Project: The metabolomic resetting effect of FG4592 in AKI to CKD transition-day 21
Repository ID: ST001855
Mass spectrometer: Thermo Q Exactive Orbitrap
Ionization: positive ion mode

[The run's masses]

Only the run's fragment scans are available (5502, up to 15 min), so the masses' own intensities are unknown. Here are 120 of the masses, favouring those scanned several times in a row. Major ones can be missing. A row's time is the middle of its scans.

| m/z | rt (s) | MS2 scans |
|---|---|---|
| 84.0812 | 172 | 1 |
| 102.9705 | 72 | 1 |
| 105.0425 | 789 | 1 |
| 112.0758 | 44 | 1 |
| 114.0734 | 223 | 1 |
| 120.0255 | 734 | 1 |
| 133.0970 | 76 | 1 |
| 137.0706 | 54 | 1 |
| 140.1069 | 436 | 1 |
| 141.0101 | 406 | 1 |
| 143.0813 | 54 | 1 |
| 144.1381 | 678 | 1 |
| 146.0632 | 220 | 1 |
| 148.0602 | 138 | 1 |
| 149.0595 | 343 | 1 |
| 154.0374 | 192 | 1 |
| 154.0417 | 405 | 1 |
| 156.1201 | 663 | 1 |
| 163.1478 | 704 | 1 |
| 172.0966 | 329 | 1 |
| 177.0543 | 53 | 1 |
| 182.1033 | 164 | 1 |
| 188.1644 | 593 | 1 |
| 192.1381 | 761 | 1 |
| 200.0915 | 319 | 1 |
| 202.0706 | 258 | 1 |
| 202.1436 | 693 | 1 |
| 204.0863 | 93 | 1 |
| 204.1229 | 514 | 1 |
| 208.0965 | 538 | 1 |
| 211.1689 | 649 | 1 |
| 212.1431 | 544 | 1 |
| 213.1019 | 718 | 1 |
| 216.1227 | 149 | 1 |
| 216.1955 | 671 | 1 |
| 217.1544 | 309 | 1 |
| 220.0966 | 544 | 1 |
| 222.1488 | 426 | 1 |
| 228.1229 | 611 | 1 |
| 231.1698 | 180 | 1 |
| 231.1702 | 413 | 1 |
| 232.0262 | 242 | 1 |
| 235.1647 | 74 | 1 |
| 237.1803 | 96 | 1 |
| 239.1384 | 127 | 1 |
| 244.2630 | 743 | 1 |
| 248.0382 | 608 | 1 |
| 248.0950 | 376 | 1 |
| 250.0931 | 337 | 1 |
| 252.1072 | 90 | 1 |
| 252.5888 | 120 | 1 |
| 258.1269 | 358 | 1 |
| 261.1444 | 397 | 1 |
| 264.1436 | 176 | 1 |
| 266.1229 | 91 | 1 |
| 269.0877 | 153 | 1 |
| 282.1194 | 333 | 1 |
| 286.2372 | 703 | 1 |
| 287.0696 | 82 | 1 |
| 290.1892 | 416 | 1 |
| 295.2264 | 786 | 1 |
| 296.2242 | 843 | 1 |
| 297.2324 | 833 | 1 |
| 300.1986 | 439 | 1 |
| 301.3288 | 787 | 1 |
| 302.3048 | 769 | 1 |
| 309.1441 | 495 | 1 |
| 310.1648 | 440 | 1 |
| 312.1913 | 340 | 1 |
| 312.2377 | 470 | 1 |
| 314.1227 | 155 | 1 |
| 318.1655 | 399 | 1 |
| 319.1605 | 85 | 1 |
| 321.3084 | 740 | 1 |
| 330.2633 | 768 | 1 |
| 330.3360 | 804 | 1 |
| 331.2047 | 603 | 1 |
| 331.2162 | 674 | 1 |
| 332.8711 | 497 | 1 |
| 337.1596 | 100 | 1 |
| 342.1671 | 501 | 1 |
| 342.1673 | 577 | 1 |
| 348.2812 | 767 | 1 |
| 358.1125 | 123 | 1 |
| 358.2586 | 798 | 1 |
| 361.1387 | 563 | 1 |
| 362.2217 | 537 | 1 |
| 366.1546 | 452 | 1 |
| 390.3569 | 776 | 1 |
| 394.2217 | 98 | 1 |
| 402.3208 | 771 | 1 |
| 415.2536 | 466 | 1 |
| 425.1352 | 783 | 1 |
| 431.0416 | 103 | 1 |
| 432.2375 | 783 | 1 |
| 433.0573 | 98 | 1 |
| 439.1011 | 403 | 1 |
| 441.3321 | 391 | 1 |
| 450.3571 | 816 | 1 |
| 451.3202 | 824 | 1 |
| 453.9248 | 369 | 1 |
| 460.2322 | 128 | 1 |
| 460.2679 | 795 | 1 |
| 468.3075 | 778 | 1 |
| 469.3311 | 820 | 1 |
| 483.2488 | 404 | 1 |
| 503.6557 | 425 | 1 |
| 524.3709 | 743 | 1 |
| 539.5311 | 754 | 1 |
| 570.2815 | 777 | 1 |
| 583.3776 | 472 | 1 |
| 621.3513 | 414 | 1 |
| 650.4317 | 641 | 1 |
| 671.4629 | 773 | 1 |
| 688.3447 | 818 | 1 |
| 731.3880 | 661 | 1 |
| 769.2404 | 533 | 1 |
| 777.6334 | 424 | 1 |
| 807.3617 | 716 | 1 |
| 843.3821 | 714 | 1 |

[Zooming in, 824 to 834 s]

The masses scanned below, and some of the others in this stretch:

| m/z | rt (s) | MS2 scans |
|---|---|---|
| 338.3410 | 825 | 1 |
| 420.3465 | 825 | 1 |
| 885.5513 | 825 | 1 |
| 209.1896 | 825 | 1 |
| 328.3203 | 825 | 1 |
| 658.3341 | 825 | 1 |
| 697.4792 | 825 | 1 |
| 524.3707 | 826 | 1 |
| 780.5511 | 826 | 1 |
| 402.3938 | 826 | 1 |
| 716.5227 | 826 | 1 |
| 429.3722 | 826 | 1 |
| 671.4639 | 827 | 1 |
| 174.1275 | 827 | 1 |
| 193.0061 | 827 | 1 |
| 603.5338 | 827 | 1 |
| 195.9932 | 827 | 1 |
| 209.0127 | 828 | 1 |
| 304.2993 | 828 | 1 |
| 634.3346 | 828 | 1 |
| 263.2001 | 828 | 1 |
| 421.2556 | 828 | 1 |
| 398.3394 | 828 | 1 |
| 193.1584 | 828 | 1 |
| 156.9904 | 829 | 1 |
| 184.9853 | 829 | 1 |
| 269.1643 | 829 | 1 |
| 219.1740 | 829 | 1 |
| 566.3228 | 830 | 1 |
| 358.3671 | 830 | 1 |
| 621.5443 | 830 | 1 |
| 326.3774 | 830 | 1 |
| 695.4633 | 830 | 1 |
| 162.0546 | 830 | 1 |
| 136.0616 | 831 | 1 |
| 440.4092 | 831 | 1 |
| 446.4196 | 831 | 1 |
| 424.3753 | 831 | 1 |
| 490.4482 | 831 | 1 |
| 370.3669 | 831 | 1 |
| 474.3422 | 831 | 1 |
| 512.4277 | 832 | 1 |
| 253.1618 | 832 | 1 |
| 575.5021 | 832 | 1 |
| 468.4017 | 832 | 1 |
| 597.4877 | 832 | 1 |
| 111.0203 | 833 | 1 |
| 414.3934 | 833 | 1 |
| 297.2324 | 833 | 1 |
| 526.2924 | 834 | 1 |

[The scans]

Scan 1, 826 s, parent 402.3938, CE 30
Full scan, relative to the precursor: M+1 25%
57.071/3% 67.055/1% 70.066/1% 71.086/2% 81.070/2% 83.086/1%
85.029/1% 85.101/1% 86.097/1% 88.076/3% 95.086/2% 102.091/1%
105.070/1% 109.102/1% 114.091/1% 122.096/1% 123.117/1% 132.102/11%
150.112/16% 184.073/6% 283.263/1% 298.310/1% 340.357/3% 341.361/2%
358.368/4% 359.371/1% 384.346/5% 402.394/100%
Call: By mass alone: 150.112 C6H16NO3+, 132.102 C6H14NO2+, 122.096 C8H12N+, 114.091 C6H12NO+, 105.070 C8H9+, 102.091 C5H12NO+, 95.086 C7H11+, 88.076 C4H10NO+, 85.101 C6H13+, 85.029 C4H5O2+, 83.086 C6H11+, 81.070 C6H9+, 71.086 C5H11+, 70.066 C4H8N+.

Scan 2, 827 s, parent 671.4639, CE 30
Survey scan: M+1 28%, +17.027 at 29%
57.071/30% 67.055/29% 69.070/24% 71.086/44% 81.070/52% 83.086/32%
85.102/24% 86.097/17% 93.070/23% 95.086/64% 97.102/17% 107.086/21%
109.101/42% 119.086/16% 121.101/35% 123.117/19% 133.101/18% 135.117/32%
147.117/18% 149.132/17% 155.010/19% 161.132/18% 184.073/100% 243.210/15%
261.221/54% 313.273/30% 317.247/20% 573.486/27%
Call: By mass alone: 161.132 C12H17+, 149.132 C11H17+, 147.117 C11H15+, 135.117 C10H15+, 133.101 C10H13+, 123.117 C9H15+, 121.101 C9H13+, 119.086 C9H11+, 109.101 C8H13+, 107.086 C8H11+, 97.102 C7H13+, 95.086 C7H11+, 93.070 C7H9+, 86.097 C5H12N+, 85.102 C6H13+, 83.086 C6H11+, 81.070 C6H9+, 71.086 C5H11+, 69.070 C5H9+, 67.055 C5H7+, 57.071 C4H9+.

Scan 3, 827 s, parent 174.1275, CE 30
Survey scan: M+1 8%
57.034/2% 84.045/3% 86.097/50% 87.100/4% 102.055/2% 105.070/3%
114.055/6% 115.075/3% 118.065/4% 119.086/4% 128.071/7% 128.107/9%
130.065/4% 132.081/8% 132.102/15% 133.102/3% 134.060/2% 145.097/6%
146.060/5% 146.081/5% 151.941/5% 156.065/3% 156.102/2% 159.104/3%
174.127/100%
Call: Tentative composition C12H16N+.
Peak assignments: 174.127 = C12H16N+ (precursor); 133.102 = C10H13+ (loss of C2H3N); 132.081 = C9H10N+ (loss of C3H6); 130.065 = C9H8N+ (loss of C3H8); 119.086 = C9H11+ (loss of C3H5N); 118.065 = C8H8N+ (loss of C4H8); 105.070 = C8H9+ (loss of C4H7N); 86.097 = C5H12N+ (loss of C7H4)
Possible structures for C12H15N [M+H]+ (probability): 3-(2-methylpropyl)-1H-indole, CC(C)Cc1c[nH]c2ccccc12, p=13%; 3-butyl-1H-indole, CCCCc1c[nH]c2ccccc12, p=6%; other, p=81%

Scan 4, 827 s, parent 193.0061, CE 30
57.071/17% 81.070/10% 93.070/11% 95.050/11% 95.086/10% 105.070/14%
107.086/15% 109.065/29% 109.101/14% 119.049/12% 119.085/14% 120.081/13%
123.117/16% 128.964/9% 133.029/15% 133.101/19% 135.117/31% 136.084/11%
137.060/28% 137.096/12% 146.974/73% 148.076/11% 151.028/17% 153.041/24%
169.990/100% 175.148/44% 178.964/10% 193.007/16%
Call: Likely metal adduct ion. The spectrum may be mixed.

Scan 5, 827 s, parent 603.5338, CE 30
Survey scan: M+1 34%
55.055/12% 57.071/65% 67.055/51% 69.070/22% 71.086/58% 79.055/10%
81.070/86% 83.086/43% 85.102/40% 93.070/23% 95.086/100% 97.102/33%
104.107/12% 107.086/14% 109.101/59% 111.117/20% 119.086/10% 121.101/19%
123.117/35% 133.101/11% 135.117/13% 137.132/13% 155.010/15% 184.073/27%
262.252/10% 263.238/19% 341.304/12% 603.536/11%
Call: Tentative composition C39H71O4+.
Peak assignments: 603.536 = C39H71O4+ (precursor); 341.304 = C21H41O3+; 263.238 = C18H31O+; 137.132 = C10H17+; 135.117 = C10H15+; 133.101 = C10H13+; 123.117 = C9H15+; 121.101 = C9H13+; 119.086 = C9H11+; 111.117 = C8H15+; 109.101 = C8H13+; 107.086 = C8H11+; 97.102 = C7H13+; 95.086 = C7H11+; 93.070 = C7H9+; 85.102 = C6H13+; 83.086 = C6H11+; 81.070 = C6H9+; 79.055 = C6H7+; 71.086 = C5H11+; 69.070 = C5H9+; 67.055 = C5H7+; 57.071 = C4H9+; 55.055 = C4H7+

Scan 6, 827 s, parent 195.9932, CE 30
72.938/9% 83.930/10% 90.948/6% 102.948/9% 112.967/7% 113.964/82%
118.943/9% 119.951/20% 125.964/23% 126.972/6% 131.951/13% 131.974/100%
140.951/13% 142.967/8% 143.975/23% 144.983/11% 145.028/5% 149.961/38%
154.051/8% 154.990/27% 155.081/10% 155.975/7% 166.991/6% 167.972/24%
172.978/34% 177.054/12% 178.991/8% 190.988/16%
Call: Likely inorganic or metal-containing ion.

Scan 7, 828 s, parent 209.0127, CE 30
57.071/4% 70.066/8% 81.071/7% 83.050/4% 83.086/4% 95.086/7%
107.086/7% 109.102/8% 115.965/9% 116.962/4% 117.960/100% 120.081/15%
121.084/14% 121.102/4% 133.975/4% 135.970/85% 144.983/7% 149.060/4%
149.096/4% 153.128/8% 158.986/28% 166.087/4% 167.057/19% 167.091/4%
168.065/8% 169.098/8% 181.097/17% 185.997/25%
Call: No confident match or formula.

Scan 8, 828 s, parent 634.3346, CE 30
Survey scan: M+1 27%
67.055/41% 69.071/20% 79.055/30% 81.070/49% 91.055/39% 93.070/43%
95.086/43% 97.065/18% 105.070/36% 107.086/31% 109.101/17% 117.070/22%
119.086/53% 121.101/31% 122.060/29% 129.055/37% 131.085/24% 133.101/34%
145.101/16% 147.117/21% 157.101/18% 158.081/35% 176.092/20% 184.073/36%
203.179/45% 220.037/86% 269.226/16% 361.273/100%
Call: Candidate ion formulas, none certain: C30H53NO11P+ 0.61. Under C30H53NO11P+: fragment formulas: 361.273 C23H37O3+, 269.226 C20H29+, 220.037 C7H11NO5P+, 203.179 C15H23+, 184.073 C5H15NO4P+, 176.092 C7H14NO4+, 158.081 C7H12NO3+, 157.101 C12H13+, 147.117 C11H15+, 145.101 C11H13+, 133.101 C10H13+, 131.085 C10H11+, 129.055 C6H9O3+, 122.060 C7H8NO+, 121.101 C9H13+, 119.086 C9H11+, 117.070 C9H9+, 109.101 C8H13+, 107.086 C8H11+, 105.070 C8H9+, 97.065 C6H9O+, 95.086 C7H11+, 93.070 C7H9+, 91.055 C7H7+, 81.070 C6H9+, 79.055 C6H7+, 69.071 C5H9+, 67.055 C5H7+.

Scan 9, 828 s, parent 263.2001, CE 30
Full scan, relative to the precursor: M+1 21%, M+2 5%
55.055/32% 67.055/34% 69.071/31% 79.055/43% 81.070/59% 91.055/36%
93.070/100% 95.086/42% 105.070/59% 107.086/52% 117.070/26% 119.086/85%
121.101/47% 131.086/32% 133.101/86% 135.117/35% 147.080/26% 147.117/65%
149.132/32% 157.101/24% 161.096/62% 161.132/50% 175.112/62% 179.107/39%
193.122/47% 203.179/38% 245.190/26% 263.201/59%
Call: Tentatively the lipid FA 17:3;O (C17H28O3, [M+H-H2O]+).
Peak assignments: 263.201 = C17H27O2+ (precursor); 245.190 = C17H25O+ (loss of H2O); 203.179 = C15H23+ (loss of C2H4O2); 193.122 = C12H17O2+ (loss of C5H10); 179.107 = C11H15O2+ (loss of C6H12); 175.112 = C12H15O+ (loss of C5H12O); 161.132 = C12H17+; 161.096 = C11H13O+; 149.132 = C11H17+; 147.117 = C11H15+; 147.080 = C10H11O+; 135.117 = C10H15+; 133.101 = C10H13+; 131.086 = C10H11+; 121.101 = C9H13+; 119.086 = C9H11+; 117.070 = C9H9+; 107.086 = C8H11+; 105.070 = C8H9+; 95.086 = C7H11+; 93.070 = C7H9+; 91.055 = C7H7+; 81.070 = C6H9+; 79.055 = C6H7+; 69.071 = C5H9+; 67.055 = C5H7+; 55.055 = C4H7+

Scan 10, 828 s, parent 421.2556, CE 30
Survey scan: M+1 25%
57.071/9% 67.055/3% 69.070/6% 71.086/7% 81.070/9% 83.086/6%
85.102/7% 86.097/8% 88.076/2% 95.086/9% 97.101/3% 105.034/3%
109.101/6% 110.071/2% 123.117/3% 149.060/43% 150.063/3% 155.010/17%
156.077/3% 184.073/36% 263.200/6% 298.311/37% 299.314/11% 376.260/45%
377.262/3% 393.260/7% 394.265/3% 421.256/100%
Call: By mass alone: 156.077 C6H10N3O2+, 123.117 C9H15+, 110.071 C5H8N3+, 109.101 C8H13+, 97.101 C7H13+, 95.086 C7H11+, 86.097 C5H12N+, 85.102 C6H13+, 83.086 C6H11+, 81.070 C6H9+, 71.086 C5H11+, 69.070 C5H9+, 67.055 C5H7+, 57.071 C4H9+.

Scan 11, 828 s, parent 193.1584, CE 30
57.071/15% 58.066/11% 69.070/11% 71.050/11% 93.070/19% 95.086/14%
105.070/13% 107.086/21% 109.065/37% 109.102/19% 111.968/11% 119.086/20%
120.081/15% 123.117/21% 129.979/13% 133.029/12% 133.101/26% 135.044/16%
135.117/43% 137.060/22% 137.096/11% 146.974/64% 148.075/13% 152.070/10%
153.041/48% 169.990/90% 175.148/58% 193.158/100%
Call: Mass differences fit H2O to 175.148. By mass alone: 137.096 C9H13O+, 135.117 C10H15+, 133.101 C10H13+, 123.117 C9H15+, 120.081 C8H10N+, 119.086 C9H11+, 109.102 C8H13+, 109.065 C7H9O+, 107.086 C8H11+, 105.070 C8H9+, 95.086 C7H11+, 93.070 C7H9+, 71.050 C4H7O+, 69.070 C5H9+, 57.071 C4H9+. The spectrum may be mixed.

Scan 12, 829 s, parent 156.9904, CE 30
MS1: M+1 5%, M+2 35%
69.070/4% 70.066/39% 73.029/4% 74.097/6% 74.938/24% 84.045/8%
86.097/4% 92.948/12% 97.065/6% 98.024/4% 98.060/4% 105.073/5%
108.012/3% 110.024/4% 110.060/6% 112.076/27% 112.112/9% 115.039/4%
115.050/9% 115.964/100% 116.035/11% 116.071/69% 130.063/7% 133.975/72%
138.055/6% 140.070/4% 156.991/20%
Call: Not annotated.

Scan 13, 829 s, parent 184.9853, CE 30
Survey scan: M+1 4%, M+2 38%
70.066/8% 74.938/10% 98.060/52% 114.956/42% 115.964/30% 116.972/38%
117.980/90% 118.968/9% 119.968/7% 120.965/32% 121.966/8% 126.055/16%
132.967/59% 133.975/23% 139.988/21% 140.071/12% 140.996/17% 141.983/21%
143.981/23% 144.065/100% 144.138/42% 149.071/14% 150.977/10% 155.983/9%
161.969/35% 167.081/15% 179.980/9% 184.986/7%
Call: Likely inorganic or metal-containing ion.

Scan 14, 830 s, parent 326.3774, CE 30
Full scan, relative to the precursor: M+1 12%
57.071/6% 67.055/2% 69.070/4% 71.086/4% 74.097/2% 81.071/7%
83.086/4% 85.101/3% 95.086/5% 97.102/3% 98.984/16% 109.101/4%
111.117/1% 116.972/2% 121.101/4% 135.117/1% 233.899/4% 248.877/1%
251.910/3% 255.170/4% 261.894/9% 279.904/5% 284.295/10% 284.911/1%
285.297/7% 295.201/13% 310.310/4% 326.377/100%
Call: Tentative composition C22H48N+. The call may need more than this one scan.

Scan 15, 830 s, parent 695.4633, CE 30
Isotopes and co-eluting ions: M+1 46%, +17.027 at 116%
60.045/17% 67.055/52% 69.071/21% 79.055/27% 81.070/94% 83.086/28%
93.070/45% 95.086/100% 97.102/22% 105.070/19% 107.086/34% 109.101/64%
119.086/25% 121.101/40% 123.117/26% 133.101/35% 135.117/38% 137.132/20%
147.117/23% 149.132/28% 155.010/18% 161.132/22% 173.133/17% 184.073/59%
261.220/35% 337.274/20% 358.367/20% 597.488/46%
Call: Mass differences fit H3PO4 to 597.488. By mass alone: 173.133 C13H17+, 161.132 C12H17+, 149.132 C11H17+, 147.117 C11H15+, 137.132 C10H17+, 135.117 C10H15+, 133.101 C10H13+, 123.117 C9H15+, 121.101 C9H13+, 119.086 C9H11+, 109.101 C8H13+, 107.086 C8H11+, 105.070 C8H9+, 97.102 C7H13+, 95.086 C7H11+, 93.070 C7H9+, 83.086 C6H11+, 81.070 C6H9+, 79.055 C6H7+, 69.071 C5H9+, 67.055 C5H7+, 60.045 C2H6NO+.

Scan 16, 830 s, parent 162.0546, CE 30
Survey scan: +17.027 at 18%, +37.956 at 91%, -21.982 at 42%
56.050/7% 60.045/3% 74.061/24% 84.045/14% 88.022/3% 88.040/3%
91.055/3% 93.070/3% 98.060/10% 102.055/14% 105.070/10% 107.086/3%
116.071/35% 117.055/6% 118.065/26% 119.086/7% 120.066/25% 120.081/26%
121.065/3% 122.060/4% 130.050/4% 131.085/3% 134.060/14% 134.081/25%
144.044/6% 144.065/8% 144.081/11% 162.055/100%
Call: C9H8NO2+; most likely C9H7NO2 as [M+H]+. No structure assigned.

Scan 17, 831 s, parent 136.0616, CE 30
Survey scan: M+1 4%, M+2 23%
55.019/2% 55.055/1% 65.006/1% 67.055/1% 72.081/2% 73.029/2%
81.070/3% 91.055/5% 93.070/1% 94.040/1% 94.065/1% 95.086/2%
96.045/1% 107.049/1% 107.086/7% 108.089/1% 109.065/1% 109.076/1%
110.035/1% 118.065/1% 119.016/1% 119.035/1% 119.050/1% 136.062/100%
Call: Tentative composition C5H6N5+.

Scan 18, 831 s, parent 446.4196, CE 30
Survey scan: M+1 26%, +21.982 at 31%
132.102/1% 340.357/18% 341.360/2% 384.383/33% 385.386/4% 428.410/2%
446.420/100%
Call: Likely CCCCCCCCCCCCCCCCCCN(CCOCCO)CCOCCO or a close isomer (C26H55NO4, [M+H]+). Class: Organonitrogen compounds.
Peak assignments: 446.420 = C26H56NO4+ (precursor); 428.410 = C26H54NO3+ (loss of H2O); 384.383 = C24H50NO2+ (loss of C2H6O2); 340.357 = C22H46NO+

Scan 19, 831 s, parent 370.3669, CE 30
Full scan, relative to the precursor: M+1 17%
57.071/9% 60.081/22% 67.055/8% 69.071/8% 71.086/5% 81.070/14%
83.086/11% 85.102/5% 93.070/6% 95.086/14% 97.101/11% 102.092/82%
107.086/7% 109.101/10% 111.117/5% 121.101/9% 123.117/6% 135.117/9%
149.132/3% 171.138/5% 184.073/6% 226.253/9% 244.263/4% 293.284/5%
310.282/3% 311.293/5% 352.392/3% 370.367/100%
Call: Tentative composition C23H48NO2+.
Peak assignments: 370.367 = C23H48NO2+ (precursor); 293.284 = C20H37O+; 244.263 = C15H34NO+; 226.253 = C15H32N+; 171.138 = C10H19O2+; 149.132 = C11H17+; 135.117 = C10H15+; 123.117 = C9H15+; 121.101 = C9H13+; 111.117 = C8H15+; 109.101 = C8H13+; 107.086 = C8H11+; 97.101 = C7H13+; 95.086 = C7H11+; 93.070 = C7H9+; 85.102 = C6H13+; 83.086 = C6H11+; 81.070 = C6H9+; 71.086 = C5H11+; 69.071 = C5H9+; 67.055 = C5H7+; 57.071 = C4H9+

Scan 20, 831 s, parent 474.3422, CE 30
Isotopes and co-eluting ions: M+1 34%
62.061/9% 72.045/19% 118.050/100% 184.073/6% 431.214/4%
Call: Candidate ion formulas, none certain: C25H48NO7+ 0.88. Under C25H48NO7+: assigned ions: 118.050 C4H8NO3+, 72.045 C3H6NO+, 62.061 C2H8NO+.

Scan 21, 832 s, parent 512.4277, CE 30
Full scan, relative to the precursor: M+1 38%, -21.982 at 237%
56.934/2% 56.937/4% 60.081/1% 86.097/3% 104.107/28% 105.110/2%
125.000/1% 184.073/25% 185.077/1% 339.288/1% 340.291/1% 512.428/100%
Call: By mass alone: 104.107 C5H14NO+, 86.097 C5H12N+. Candidate ion formulas, none certain: C28H59NNaO5+ 0.16.

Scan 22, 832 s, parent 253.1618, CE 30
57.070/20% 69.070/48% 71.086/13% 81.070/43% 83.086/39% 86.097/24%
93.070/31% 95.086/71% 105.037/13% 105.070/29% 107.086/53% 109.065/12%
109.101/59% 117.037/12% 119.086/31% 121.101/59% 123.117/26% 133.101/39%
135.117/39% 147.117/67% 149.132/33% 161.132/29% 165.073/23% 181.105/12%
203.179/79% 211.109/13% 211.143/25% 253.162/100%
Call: By mass alone: 161.132 C12H17+, 149.132 C11H17+, 147.117 C11H15+, 135.117 C10H15+, 133.101 C10H13+, 123.117 C9H15+, 121.101 C9H13+, 119.086 C9H11+, 109.101 C8H13+, 109.065 C7H9O+, 107.086 C8H11+, 105.070 C8H9+, 95.086 C7H11+, 93.070 C7H9+, 83.086 C6H11+, 81.070 C6H9+, 71.086 C5H11+, 69.070 C5H9+, 57.070 C4H9+.

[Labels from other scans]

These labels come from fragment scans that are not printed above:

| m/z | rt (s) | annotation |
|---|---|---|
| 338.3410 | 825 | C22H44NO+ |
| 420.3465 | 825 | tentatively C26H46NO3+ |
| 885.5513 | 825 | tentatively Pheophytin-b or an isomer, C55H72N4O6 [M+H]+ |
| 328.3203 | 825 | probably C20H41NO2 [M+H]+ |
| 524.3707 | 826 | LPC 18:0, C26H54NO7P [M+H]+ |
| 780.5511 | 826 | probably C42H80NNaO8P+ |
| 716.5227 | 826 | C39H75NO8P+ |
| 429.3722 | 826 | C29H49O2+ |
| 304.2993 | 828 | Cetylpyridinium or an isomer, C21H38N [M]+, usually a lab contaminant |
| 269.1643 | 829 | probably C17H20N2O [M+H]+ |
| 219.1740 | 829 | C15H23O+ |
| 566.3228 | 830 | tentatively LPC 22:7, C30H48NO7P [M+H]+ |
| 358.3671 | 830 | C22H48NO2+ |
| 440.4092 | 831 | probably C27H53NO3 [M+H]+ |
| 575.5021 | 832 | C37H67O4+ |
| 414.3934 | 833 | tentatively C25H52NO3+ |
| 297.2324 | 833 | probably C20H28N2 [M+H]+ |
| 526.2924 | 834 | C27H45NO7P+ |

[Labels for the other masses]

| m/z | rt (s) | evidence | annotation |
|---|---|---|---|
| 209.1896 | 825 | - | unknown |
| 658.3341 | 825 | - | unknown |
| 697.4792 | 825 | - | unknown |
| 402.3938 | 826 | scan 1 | unknown |
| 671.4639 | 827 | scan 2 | unknown |
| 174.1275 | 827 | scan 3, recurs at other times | tentatively C12H16N+ (perhaps background, or a peak's tail) |
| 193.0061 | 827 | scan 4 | probably a metal adduct ion |
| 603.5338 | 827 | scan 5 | tentatively C39H71O4+ |
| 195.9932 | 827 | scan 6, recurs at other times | probably an inorganic or metal-containing ion (perhaps background, or a peak's tail) |
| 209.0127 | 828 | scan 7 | unknown |
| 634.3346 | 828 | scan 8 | unknown |
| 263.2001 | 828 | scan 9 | tentatively FA 17:3;O, C17H28O3 [M+H-H2O]+ |
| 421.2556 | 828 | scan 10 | unknown |
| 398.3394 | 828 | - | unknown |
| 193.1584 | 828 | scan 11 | unknown |
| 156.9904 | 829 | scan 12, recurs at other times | unknown (perhaps background, or a peak's tail) |
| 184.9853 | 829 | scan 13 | probably an inorganic or metal-containing ion |
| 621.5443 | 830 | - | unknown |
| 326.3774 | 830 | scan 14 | tentatively C22H48N+ |
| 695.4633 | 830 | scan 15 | unknown |
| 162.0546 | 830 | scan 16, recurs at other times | probably C9H7NO2 [M+H]+ (perhaps background, or a peak's tail) |
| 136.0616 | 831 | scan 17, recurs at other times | tentatively C5H6N5+ (perhaps background, or a peak's tail) |
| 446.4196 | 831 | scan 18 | likely CCCCCCCCCCCCCCCCCCN(CCOCCO)CCOCCO or an isomer, C26H55NO4 [M+H]+, usually a lab contaminant |
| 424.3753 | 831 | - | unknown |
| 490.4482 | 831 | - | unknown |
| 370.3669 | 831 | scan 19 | tentatively C23H48NO2+ |
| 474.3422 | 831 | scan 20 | unknown |
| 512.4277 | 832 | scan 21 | unknown |
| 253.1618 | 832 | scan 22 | unknown |
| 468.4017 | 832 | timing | probably [M+Na]+ of the molecule that gives 446.4196 (likely CCCCCCCCCCCCCCCCCCN(CCOCCO)CCOCCO or an isomer), usually a lab contaminant |
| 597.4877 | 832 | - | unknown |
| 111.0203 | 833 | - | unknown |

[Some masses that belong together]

- At 831 s, 2 masses probably come from one molecule, likely CCCCCCCCCCCCCCCCCCN(CCOCCO)CCOCCO or an isomer (C26H55NO4), usually a lab contaminant: 446.4196 [M+H]+ and 468.4017 [M+Na]+.